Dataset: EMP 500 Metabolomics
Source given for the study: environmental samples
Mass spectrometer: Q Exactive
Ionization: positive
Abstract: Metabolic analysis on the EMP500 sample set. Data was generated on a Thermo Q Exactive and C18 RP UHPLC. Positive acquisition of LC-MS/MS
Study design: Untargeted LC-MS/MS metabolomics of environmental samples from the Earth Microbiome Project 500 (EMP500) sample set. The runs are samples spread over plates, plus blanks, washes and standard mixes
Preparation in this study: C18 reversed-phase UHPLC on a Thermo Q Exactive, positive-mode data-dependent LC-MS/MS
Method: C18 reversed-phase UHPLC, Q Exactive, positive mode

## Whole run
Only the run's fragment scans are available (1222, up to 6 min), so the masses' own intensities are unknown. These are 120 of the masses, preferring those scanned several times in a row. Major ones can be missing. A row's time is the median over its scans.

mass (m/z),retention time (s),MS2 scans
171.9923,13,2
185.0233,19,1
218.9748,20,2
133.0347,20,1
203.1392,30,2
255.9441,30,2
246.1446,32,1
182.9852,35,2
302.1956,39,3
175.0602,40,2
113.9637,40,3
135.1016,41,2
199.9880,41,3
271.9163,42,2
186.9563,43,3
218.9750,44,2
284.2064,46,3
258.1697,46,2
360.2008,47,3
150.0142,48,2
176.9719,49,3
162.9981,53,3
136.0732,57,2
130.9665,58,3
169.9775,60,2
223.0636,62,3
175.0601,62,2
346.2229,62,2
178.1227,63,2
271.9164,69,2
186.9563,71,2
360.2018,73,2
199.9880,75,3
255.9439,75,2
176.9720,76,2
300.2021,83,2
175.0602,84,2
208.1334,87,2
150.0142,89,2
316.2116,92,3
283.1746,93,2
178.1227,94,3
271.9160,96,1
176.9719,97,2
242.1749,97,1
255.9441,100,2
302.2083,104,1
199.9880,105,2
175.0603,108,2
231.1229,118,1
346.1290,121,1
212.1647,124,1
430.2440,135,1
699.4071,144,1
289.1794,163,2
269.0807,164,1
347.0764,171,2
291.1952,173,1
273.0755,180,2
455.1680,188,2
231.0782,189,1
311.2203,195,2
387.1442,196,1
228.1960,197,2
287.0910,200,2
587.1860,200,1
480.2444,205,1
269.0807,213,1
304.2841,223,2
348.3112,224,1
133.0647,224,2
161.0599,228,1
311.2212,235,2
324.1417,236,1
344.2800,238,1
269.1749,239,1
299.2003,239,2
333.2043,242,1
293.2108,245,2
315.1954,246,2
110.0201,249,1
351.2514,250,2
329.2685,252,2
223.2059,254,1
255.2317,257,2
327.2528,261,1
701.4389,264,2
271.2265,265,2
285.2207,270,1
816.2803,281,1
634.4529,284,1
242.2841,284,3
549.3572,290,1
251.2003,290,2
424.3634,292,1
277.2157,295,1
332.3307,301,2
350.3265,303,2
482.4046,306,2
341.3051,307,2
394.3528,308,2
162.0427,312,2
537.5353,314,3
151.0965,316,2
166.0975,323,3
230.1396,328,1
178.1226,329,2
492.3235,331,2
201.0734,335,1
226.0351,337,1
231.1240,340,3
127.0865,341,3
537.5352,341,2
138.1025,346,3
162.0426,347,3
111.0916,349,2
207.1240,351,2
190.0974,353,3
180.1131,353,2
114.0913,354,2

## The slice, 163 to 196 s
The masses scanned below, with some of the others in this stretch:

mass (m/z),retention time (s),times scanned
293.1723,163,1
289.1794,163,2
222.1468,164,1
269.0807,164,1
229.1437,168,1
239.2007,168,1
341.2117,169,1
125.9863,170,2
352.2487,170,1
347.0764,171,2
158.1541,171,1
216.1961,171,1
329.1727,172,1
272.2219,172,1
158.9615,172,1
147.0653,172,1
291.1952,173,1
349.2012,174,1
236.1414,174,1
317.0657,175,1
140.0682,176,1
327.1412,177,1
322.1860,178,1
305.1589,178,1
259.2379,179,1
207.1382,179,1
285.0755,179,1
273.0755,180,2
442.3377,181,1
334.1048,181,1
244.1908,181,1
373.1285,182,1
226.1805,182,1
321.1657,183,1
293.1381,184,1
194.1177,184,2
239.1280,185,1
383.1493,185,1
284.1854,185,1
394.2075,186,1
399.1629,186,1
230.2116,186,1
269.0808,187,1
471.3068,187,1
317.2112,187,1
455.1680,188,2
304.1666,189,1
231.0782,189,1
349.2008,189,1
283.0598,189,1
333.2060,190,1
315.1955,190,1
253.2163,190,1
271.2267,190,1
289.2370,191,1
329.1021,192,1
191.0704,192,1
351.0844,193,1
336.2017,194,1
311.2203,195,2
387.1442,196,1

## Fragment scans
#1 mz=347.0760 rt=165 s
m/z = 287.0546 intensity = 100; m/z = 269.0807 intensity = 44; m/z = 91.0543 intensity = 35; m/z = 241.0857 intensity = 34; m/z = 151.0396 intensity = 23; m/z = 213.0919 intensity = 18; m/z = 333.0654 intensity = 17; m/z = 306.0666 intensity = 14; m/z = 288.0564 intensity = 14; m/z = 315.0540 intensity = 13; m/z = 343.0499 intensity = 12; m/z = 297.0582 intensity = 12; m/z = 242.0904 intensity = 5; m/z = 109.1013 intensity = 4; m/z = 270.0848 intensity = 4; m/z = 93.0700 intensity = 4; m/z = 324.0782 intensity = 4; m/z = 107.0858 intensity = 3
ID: Ion formula C17H15O8+; adduct and structure open. Confidence 0.92.
Annotated peaks:
  91.0543 C7H7+
  151.0396 C8H7O3+
  213.0919 C14H13O2+
  241.0857 C15H13O3+
  269.0807 C16H13O4+
  287.0546 C15H11O6+

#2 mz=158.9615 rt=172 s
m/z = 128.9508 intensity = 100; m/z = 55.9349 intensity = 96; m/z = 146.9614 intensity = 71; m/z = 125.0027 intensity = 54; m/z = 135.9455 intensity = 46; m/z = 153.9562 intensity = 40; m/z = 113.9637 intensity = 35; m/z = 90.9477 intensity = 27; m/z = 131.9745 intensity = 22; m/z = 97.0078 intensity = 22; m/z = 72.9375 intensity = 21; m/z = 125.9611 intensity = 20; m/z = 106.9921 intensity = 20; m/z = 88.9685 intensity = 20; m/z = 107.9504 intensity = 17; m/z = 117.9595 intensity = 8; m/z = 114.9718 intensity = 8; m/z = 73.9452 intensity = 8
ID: Reads as salt cluster ion. Confidence 0.80.

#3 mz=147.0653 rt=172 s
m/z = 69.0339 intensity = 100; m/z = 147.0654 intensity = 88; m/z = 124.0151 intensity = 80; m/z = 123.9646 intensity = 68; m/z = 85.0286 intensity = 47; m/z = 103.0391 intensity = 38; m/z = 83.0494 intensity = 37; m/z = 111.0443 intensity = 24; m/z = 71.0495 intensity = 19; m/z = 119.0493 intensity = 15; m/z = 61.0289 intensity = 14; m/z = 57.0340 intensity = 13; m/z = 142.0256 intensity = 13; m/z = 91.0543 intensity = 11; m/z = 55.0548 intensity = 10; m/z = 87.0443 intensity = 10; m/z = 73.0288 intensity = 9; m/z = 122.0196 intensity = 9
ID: Ion formula C6H11O4+; adduct and structure open. Confidence 1.00.
Structure candidates, most likely first:
  0.21 Isosorbide, OC1COC2C(O)COC12 as [M+H]+
  0.08 1,5-anhydro-glucitol, OCC1OCC(O)C(O)C1O as [M+H-H2O]+
  0.07 Arabino-2-deoxyhexose, OCC1OC(O)CC(O)C1O as [M+H-H2O]+
  0.05 2-[(1R)-1,2-dihydroxyethyl]oxolane-3,4-diol, OCC(O)C1OCC(O)C1O as [M+H-H2O]+
  0.03 5-[(1R)-1,2-dihydroxyethyl]oxolane-2,4-diol, OCC(O)C1OC(O)CC1O as [M+H-H2O]+
  0.56 none of these
Annotated peaks:
  55.0548 C4H7+
  57.0340 C3H5O+
  61.0289 C2H5O2+
  69.0339 C4H5O+
  71.0495 C4H7O+
  73.0288 C3H5O2+
  83.0494 C5H7O+
  85.0286 C4H5O2+
  87.0443 C4H7O2+
  103.0391 C4H7O3+
  111.0443 C6H7O2+
  147.0654 precursor

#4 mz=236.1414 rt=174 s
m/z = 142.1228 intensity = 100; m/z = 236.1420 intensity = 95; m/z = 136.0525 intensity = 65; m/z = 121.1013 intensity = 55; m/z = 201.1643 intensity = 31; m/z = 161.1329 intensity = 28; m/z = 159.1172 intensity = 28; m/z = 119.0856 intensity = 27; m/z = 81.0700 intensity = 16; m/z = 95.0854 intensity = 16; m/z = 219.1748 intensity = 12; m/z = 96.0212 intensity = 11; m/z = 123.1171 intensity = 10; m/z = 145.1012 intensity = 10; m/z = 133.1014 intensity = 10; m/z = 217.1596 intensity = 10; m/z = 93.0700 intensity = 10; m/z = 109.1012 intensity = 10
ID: Ion formula probably C11H23ClNO2+. Confidence 0.73.
Structure candidates for C11H22ClNO2 [M+H]+, most likely first:
  0.19 CC1(C)CC(O)CC(C)(C)N1OCCCl (in silico)
  0.81 none of these
Annotated peaks:
  81.0700 C6H9+
  93.0700 C7H9+
  95.0854 C7H11+
  96.0212 C2H7ClNO+
  109.1012 C8H13+
  119.0856 C9H11+
  121.1013 C9H13+
  123.1171 C9H15+
  136.0525 C5H11ClNO+
  142.1228 C8H16NO+
  236.1420 precursor

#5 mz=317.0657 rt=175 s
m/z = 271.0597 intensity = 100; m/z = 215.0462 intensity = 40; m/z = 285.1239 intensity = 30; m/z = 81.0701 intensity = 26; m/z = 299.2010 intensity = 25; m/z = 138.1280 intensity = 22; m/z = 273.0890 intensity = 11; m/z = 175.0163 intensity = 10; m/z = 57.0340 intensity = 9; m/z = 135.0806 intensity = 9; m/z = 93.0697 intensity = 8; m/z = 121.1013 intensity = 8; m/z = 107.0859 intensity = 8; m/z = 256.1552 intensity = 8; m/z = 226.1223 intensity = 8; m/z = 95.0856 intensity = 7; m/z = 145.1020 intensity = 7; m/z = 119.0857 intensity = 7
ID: Ion formula probably C16H13O7+.

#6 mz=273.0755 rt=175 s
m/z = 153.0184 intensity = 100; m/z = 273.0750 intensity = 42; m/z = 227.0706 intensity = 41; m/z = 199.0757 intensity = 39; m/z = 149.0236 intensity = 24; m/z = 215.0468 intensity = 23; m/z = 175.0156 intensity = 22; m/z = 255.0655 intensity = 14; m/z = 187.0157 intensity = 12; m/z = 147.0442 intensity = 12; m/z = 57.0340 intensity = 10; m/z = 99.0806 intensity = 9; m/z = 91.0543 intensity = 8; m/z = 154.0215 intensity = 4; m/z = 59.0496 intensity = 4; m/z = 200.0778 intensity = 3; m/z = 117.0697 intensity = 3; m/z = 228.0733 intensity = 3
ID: C15H13O5+; most likely C15H12O5 as [M+H]+. No structure assigned. Confidence 0.96.
Annotated peaks:
  57.0340 C3H5O+
  91.0543 C7H7+
  147.0442 C9H7O2+
  149.0236 C8H5O3+
  153.0184 C7H5O4+
  199.0757 C13H11O2+
  227.0706 C14H11O3+
  255.0655 C15H11O4+
  273.0750 precursor

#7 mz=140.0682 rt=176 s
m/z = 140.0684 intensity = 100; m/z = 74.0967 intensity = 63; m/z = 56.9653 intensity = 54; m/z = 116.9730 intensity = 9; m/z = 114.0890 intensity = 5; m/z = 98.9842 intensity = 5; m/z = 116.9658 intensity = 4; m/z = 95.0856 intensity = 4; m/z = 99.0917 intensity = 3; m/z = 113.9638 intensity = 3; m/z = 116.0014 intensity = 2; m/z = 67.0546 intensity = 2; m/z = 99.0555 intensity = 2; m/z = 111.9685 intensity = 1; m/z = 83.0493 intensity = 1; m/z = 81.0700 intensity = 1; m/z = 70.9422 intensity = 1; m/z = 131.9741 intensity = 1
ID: No formula scored well. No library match.

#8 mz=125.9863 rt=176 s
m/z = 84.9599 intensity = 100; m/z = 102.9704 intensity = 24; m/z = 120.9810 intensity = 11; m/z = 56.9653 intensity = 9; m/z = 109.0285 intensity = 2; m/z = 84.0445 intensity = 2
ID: Reads as calcium adduct ion (CaC3H4NO2+). Confidence 0.65.

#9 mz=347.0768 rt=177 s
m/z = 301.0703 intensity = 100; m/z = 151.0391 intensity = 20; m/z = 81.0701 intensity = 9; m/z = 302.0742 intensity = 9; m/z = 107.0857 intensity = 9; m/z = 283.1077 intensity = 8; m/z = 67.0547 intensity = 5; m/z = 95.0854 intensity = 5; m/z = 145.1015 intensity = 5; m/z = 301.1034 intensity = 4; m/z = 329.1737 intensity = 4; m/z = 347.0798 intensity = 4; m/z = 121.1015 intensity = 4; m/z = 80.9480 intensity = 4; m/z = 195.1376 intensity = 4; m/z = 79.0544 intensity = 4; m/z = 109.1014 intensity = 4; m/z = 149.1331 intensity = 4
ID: Ion formula probably C17H15O8+. Confidence 0.77.
Annotated peaks:
  67.0547 C5H7+
  81.0701 C6H9+
  151.0391 C8H7O3+
  301.0703 C16H13O6+
  347.0798 precursor

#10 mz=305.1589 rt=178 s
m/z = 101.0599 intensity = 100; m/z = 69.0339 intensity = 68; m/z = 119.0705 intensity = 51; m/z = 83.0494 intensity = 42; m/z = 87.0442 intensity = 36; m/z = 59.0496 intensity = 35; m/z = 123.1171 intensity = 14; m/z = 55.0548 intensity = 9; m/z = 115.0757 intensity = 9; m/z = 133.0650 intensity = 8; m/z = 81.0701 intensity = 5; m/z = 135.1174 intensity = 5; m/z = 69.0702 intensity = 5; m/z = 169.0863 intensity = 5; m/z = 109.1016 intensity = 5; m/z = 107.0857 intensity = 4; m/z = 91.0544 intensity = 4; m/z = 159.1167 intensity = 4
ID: C14H25O7+; most likely C14H24O7 as [M+H]+. No structure assigned. Confidence 0.79.
Annotated peaks:
  55.0548 C4H7+
  59.0496 C3H7O+
  69.0339 C4H5O+
  69.0702 C5H9+
  81.0701 C6H9+
  83.0494 C5H7O+
  87.0442 C4H7O2+
  101.0599 C5H9O2+
  109.1016 C8H13+
  115.0757 C6H11O2+
  119.0705 C5H11O3+
  123.1171 C9H15+
  133.0650 C9H9O+
  135.1174 C10H15+
  169.0863 C9H13O3+

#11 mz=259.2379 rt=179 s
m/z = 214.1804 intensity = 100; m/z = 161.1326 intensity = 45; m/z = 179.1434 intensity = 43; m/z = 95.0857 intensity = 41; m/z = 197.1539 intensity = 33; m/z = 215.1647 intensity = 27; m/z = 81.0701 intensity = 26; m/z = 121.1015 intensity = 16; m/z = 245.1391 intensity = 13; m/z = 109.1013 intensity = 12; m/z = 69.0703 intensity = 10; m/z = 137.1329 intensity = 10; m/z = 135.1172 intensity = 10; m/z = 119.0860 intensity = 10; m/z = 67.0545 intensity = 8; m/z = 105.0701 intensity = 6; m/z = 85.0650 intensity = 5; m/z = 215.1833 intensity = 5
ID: Losses from the precursor: C2H7N to 214.1804. By mass alone: 109.1013 C8H13+, 95.0857 C7H11+, 85.0650 C5H9O+, 81.0701 C6H9+, 69.0703 C5H9+, 67.0545 C5H7+. No formula scored well. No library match.

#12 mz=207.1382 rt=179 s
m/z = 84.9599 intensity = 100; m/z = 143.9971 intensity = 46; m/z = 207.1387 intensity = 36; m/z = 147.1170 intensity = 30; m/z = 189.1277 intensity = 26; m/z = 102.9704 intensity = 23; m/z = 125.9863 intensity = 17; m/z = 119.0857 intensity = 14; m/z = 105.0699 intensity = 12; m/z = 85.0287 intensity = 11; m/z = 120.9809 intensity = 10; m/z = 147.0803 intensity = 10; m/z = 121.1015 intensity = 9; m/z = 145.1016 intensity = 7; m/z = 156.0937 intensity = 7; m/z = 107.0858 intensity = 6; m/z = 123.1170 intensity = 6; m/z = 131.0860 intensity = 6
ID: C13H19O2+; most likely C13H18O2 as [M+H]+. No structure assigned. Some main peaks are unassigned, so the spectrum may be mixed.

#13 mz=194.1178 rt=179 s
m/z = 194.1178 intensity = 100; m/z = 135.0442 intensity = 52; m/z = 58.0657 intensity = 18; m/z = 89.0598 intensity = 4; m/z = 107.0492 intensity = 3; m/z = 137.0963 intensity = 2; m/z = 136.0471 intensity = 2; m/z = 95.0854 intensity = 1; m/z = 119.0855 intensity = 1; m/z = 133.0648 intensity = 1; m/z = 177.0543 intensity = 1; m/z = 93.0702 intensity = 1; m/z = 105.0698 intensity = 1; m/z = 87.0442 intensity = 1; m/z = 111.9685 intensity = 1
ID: Tentatively (4-carboxyphenyl)methyl-trimethylazanium, C[N+](C)(C)Cc1ccc(C(=O)O)cc1 (C11H16NO2, [M]+). Confidence 0.57.
Structure candidates for C11H16NO2 [M]+, most likely first:
  0.57 (4-carboxyphenyl)methyl-trimethylazanium, C[N+](C)(C)Cc1ccc(C(=O)O)cc1
  0.06 (3-carboxyphenyl)methyl-trimethylazanium, C[N+](C)(C)Cc1cccc(C(=O)O)c1
  0.37 none of these
Annotated peaks:
  58.0657 C3H8N+
  107.0492 C7H7O+
  135.0442 C8H7O2+
  194.1178 precursor

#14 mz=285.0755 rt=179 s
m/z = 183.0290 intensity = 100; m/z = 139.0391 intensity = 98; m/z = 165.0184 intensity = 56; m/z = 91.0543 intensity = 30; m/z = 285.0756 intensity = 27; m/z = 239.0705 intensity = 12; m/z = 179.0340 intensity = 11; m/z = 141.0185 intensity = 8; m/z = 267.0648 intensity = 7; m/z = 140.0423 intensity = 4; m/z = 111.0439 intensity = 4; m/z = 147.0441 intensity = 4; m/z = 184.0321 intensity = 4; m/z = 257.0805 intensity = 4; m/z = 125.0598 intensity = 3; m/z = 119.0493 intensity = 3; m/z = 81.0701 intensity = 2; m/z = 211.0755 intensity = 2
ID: Precursor ion composition C16H13O5+; no structure assigned.
Annotated peaks:
  91.0543 C7H7+
  111.0439 C6H7O2+
  139.0391 C7H7O3+
  141.0185 C6H5O4+
  165.0184 C8H5O4+
  179.0340 C9H7O4+
  183.0290 C8H7O5+
  239.0705 C15H11O3+
  267.0648 C16H11O4+
  285.0756 precursor

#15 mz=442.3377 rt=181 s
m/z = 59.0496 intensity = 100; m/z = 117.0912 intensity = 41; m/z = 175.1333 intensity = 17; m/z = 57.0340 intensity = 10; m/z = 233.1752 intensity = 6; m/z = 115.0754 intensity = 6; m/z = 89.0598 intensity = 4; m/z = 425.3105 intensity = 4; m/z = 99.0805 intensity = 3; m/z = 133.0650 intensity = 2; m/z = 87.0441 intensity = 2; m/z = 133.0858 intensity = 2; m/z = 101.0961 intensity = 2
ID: [M+NH4]+ of C21H44O8, probably PPG (7), CC(O)COC(C)COC(C)COC(C)COC(C)COC(C)COC(C)CO. Confidence 0.75.
Structure candidates for C21H44O8 [M+NH4]+, most likely first:
  0.75 PPG (7), CC(O)COC(C)COC(C)COC(C)COC(C)COC(C)COC(C)CO
  0.03 CC(O)COCC(C)OCC(C)OCC(C)OCC(C)OCC(C)OCC(C)O
  0.22 none of these
Annotated peaks:
  57.0340 C3H5O+
  59.0496 C3H7O+
  115.0754 C6H11O2+
  117.0912 C6H13O2+
  175.1333 C9H19O3+
  233.1752 C12H25O4+

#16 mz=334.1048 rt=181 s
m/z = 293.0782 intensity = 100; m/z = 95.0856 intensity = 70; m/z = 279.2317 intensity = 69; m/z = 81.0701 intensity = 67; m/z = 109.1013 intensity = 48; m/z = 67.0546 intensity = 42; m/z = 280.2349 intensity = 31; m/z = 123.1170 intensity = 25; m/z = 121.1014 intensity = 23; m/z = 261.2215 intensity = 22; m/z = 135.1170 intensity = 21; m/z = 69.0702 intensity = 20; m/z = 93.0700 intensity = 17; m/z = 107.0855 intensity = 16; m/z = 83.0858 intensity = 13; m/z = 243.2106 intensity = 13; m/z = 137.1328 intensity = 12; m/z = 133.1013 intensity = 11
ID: By mass alone: 137.1328 C10H17+, 135.1170 C10H15+, 133.1013 C10H13+, 123.1170 C9H15+, 121.1014 C9H13+, 109.1013 C8H13+, 107.0855 C8H11+, 95.0856 C7H11+, 93.0700 C7H9+, 83.0858 C6H11+, 81.0701 C6H9+, 69.0702 C5H9+, 67.0546 C5H7+. No formula scored well. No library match.

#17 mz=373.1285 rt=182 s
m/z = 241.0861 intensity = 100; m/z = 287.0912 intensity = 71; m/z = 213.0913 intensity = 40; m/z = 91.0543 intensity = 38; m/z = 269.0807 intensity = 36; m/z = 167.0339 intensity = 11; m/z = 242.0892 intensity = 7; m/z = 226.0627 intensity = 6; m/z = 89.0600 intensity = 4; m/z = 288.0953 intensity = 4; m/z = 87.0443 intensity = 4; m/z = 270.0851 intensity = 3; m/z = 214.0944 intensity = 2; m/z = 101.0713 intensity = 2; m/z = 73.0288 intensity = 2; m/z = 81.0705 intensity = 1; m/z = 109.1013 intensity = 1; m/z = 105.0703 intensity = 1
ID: Ion formula probably C20H21O7+. Confidence 0.55.
Annotated peaks:
  89.0600 C4H9O2+
  91.0543 C7H7+
  167.0339 C8H7O4+
  213.0913 C14H13O2+
  241.0861 C15H13O3+
  269.0807 C16H13O4+
  287.0912 C16H15O5+

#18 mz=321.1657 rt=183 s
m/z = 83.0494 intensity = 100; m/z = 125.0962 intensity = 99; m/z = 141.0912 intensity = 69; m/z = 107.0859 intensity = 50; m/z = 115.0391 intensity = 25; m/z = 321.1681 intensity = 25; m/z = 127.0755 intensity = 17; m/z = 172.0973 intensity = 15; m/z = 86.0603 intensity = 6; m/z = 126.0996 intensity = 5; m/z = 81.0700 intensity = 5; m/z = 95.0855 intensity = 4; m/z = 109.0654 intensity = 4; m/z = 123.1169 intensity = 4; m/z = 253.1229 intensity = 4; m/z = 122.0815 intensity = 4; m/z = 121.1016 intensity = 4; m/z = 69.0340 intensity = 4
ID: Ion formula probably C13H25N2O7+. This spectrum alone may not be enough to confirm it. Confidence 0.71.
Annotated peaks:
  81.0700 C6H9+
  83.0494 C5H7O+
  86.0603 C4H8NO+
  107.0859 C8H11+
  115.0391 C5H7O3+
  125.0962 C8H13O+
  127.0755 C7H11O2+
  141.0912 C8H13O2+
  172.0973 C8H14NO3+
  321.1681 precursor

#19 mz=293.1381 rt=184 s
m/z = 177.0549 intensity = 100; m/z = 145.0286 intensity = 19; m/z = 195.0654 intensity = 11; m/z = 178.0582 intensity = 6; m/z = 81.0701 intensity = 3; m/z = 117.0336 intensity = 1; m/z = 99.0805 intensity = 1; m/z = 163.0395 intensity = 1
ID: C16H21O5+; most likely C16H20O5 as [M+H]+. No structure assigned. Confidence 0.86.
Structure candidates for C16H20O5 [M+H]+, most likely first:
  0.06 COc1cc(C=CC(=O)OCC(=O)C(C)(C)C)ccc1O
  0.04 3-oxohexyl 3-(4-hydroxy-3-methoxyphenyl)prop-2-enoate, CCCC(=O)CCOC(=O)C=Cc1ccc(O)c(OC)c1
  0.90 none of these
Annotated peaks:
  145.0286 C9H5O2+
  177.0549 C10H9O3+
  195.0654 C10H11O4+

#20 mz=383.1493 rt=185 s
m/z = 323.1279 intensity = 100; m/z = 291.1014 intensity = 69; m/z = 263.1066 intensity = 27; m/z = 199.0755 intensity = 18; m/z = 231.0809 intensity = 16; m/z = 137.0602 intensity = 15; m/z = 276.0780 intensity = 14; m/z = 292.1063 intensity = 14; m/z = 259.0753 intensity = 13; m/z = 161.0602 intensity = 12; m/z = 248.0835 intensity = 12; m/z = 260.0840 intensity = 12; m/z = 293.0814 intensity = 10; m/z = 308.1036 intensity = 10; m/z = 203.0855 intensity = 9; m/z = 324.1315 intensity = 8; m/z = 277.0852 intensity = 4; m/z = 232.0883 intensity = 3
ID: C22H23O6+; most likely C22H22O6 as [M+H]+. No structure assigned. Confidence 0.78.
Structure candidates, most likely first:
  0.07 COc1cc(-c2c(C)c(COC(C)=O)cc3cc(OC)c(O)cc23)ccc1O as [M+H]+ (in silico)
  0.03 COc1cc(C2Oc3c(OC)cc(C=CCO)cc3C2COC(C)=O)ccc1O as [M+H-H2O]+ (in silico)
  0.90 none of these
Annotated peaks:
  137.0602 C8H9O2+
  161.0602 C10H9O2+
  199.0755 C13H11O2+
  203.0855 C16H11+
  231.0809 C17H11O+
  248.0835 C17H12O2+•
  260.0840 C18H12O2+•
  263.1066 C18H15O2+
  276.0780 C18H12O3+•
  277.0852 C18H13O3+
  291.1014 C19H15O3+
  293.0814 C18H13O4+
  308.1036 C19H16O4+•
  323.1279 C20H19O4+

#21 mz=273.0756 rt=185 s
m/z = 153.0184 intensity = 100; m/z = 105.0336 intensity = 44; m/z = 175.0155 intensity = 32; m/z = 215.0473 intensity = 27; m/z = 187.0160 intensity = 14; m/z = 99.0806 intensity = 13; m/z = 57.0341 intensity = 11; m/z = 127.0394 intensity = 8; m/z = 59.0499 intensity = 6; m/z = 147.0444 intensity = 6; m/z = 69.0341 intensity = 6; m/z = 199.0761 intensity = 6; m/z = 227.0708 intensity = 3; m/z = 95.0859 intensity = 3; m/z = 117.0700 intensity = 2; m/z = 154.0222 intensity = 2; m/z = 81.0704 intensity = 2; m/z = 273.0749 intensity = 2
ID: C15H13O5+; most likely C15H12O5 as [M+H]+. No structure assigned. Confidence 0.99.
Structure candidates for C15H12O5 [M+H]+, most likely first:
  0.09 2,5,7-trihydroxyflavanone dibenzoylmethane tautomer, O=C(CC(=O)c1c(O)cc(O)cc1O)c1ccccc1
  0.08 2beta-5,7-Trihydroxyflavanone, O=C1CC(O)(c2ccccc2)Oc2cc(O)cc(O)c21
  0.83 none of these
Annotated peaks:
  57.0341 C3H5O+
  59.0499 C3H7O+
  69.0341 C4H5O+
  105.0336 C7H5O+
  127.0394 C6H7O3+
  147.0444 C9H7O2+
  153.0184 C7H5O4+
  199.0761 C13H11O2+
  273.0749 precursor

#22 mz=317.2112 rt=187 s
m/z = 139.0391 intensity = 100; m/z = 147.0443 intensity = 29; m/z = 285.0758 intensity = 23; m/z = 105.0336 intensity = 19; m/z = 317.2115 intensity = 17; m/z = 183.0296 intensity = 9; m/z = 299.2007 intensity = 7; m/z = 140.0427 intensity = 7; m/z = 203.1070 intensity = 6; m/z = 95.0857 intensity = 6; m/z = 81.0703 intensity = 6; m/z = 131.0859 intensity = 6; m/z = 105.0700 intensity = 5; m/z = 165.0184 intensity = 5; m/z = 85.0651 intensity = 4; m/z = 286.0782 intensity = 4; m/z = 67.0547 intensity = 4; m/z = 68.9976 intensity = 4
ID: Ion formula C20H29O3+; adduct and structure open. Confidence 0.98.
Annotated peaks:
  67.0547 C5H7+
  81.0703 C6H9+
  85.0651 C5H9O+
  95.0857 C7H11+
  105.0336 C7H5O+
  105.0700 C8H9+
  131.0859 C10H11+
  139.0391 C7H7O3+
  147.0443 C9H7O2+
  203.1070 C13H15O2+
  299.2007 C20H27O2+
  317.2115 precursor

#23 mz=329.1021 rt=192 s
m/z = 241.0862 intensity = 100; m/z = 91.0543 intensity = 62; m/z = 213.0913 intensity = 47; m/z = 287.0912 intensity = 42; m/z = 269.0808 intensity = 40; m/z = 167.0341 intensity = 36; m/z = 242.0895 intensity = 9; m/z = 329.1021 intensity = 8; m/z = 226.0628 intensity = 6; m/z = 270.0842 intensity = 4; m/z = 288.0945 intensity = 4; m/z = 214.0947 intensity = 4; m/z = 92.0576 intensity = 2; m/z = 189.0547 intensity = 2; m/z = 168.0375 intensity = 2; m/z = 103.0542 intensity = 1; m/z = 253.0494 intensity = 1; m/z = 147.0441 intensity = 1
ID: Tentatively Alpinone 3-acetate, COc1cc(O)c2c(c1)OC(c1ccccc1)C(OC(C)=O)C2=O or a related isomer (C18H16O6, [M+H]+). Confidence 0.52.
Structure candidates for C18H16O6 [M+H]+, most likely first:
  0.41 Alpinone 3-acetate, COc1cc(O)c2c(c1)OC(c1ccccc1)C(OC(C)=O)C2=O
  0.59 none of these
Annotated peaks:
  91.0543 C7H7+
  167.0341 C8H7O4+
  213.0913 C14H13O2+
  241.0862 C15H13O3+
  269.0808 C16H13O4+
  287.0912 C16H15O5+
  329.1021 precursor

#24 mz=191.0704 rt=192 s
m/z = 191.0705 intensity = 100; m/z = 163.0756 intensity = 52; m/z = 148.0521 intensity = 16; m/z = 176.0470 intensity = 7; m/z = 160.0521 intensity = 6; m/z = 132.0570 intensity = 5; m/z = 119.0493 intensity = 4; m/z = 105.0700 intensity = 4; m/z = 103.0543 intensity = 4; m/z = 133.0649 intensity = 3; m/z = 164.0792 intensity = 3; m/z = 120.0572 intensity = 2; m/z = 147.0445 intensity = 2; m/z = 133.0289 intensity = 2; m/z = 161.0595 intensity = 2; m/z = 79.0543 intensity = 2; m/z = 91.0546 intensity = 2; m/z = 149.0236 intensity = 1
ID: Ion formula C11H11O3+; adduct and structure open. Confidence 1.00.
Annotated peaks:
  103.0543 C8H7+
  105.0700 C8H9+
  119.0493 C8H7O+
  133.0649 C9H9O+
  148.0521 C9H8O2+•
  160.0521 C10H8O2+•
  163.0756 C10H11O2+
  176.0470 C10H8O3+•
  191.0705 precursor

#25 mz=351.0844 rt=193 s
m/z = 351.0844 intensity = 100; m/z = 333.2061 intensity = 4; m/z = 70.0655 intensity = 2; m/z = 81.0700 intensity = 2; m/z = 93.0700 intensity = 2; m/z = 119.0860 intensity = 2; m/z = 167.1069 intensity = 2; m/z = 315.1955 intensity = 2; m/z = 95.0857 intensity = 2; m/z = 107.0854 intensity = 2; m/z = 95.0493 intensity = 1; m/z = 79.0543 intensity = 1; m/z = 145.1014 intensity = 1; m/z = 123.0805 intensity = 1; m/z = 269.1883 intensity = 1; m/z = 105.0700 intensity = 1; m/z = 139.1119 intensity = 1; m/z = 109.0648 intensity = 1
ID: Comes out with scan 23, and together they fit one molecule, C18H16O6, as [M+H]+ there and [M+Na]+ here. Without that clue: By mass alone: 145.1014 C11H13+, 139.1119 C9H15O+, 119.0860 C9H11+, 107.0854 C8H11+, 105.0700 C8H9+, 95.0857 C7H11+, 95.0493 C6H7O+, 93.0700 C7H9+, 81.0700 C6H9+, 79.0543 C6H7+, 70.0655 C4H8N+. Often a marker: 70.0655 (proline immonium); isomers are possible. No formula scored well. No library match.

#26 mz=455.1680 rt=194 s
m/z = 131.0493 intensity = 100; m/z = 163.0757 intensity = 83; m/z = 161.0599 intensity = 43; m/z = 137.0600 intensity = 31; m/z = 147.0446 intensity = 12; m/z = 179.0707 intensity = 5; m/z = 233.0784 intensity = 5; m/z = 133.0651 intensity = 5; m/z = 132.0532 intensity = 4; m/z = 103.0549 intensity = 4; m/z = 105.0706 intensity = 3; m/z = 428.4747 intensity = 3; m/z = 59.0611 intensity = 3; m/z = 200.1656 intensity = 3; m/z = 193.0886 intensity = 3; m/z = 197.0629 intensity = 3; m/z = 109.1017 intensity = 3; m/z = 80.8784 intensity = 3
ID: Ion formula probably C23H28NaO8+. A better scan would help confirm this. Confidence 0.74.
Annotated peaks:
  131.0493 C9H7O+
  133.0651 C9H9O+
  137.0600 C8H9O2+
  147.0446 C9H7O2+
  161.0599 C10H9O2+
  163.0757 C10H11O2+
  179.0707 C10H11O3+
  233.0784 C11H14NaO4+

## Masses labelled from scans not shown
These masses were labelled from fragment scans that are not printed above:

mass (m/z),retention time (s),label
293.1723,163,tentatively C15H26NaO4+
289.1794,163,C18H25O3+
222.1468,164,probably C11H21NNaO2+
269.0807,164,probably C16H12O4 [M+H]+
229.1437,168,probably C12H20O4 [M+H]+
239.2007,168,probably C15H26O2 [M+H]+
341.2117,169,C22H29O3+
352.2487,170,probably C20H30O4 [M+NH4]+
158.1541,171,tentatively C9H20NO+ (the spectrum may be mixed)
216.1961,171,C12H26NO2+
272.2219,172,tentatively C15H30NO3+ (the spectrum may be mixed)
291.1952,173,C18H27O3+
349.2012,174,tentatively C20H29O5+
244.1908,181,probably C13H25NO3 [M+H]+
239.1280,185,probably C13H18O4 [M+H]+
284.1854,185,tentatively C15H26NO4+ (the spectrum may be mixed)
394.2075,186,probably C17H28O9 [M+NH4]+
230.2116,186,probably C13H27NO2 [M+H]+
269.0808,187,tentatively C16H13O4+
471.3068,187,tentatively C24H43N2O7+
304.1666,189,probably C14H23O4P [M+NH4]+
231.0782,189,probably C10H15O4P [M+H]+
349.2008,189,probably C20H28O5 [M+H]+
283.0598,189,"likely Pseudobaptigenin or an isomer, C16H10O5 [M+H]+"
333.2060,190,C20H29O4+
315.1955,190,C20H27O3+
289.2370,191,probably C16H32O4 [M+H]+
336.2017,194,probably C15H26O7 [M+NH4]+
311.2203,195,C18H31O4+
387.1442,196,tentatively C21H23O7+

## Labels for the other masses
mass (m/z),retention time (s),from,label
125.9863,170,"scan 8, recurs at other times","probably a calcium adduct ion (perhaps background, or a peak's tail)"
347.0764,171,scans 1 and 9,C17H15O8+
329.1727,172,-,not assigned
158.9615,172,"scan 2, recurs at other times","probably a salt cluster ion (perhaps background, or a peak's tail)"
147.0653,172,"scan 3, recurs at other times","C6H11O4+ (perhaps background, or a peak's tail)"
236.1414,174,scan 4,tentatively C11H23ClNO2+
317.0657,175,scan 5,tentatively C16H13O7+
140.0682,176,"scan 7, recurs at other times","not assigned (perhaps background, or a peak's tail)"
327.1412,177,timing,probably [M+Na]+ of the molecule that gives 305.1589 (C14H24O7)
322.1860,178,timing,probably [M+NH4]+ of the molecule that gives 305.1589 (C14H24O7)
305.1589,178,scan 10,probably C14H24O7 [M+H]+
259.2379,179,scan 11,not assigned
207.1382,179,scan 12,probably C13H18O2 [M+H]+ (the spectrum may be mixed)
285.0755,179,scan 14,C16H13O5+
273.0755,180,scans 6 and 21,probably C15H12O5 [M+H]+
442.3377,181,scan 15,"likely PPG (7), C21H44O8 [M+NH4]+, usually a lab contaminant"
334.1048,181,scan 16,not assigned
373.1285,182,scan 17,tentatively C20H21O7+
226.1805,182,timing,probably [M+H-H2O]+ of the molecule that gives 244.1908 (C13H25NO3)
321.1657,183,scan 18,tentatively C13H25N2O7+
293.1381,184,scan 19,probably C16H20O5 [M+H]+
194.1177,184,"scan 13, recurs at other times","tentatively (4-carboxyphenyl)methyl-trimethylazanium, C11H16NO2 [M]+, usually a lab contaminant (perhaps background, or a peak's tail)"
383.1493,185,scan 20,probably C22H22O6 [M+H]+
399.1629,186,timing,probably [M+Na]+ of the molecule that gives 394.2075 (C17H28O9)
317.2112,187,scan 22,C20H29O3+
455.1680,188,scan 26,tentatively C23H28NaO8+
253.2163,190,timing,probably [M+H-2H2O]+ of the molecule that gives 289.2370 (C16H32O4)
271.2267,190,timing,probably [M+H-H2O]+ of the molecule that gives 289.2370 (C16H32O4)
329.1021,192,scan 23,"tentatively Alpinone 3-acetate or an isomer, C18H16O6 [M+H]+"
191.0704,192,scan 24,C11H11O3+
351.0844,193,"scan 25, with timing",probably [M+Na]+ of the molecule that gives 329.1021 (tentatively Alpinone 3-acetate or an isomer)

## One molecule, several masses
- At 178 s, 3 masses probably come from one molecule, C14H24O7: 305.1589 [M+H]+, 327.1412 [M+Na]+ and 322.1860 [M+NH4]+.
- At 181 s, 2 masses probably come from one molecule, C13H25NO3: 244.1908 [M+H]+ and 226.1805 [M+H-H2O]+.
- At 186 s, 2 masses probably come from one molecule, C17H28O9: 394.2075 [M+NH4]+ and 399.1629 [M+Na]+.
- At 191 s, 3 masses probably come from one molecule, C16H32O4: 289.2370 [M+H]+, 271.2267 [M+H-H2O]+ and 253.2163 [M+H-2H2O]+.
- At 192 s, 2 masses probably come from one molecule, tentatively Alpinone 3-acetate or an isomer (C18H16O6): 329.1021 [M+H]+ and 351.0844 [M+Na]+.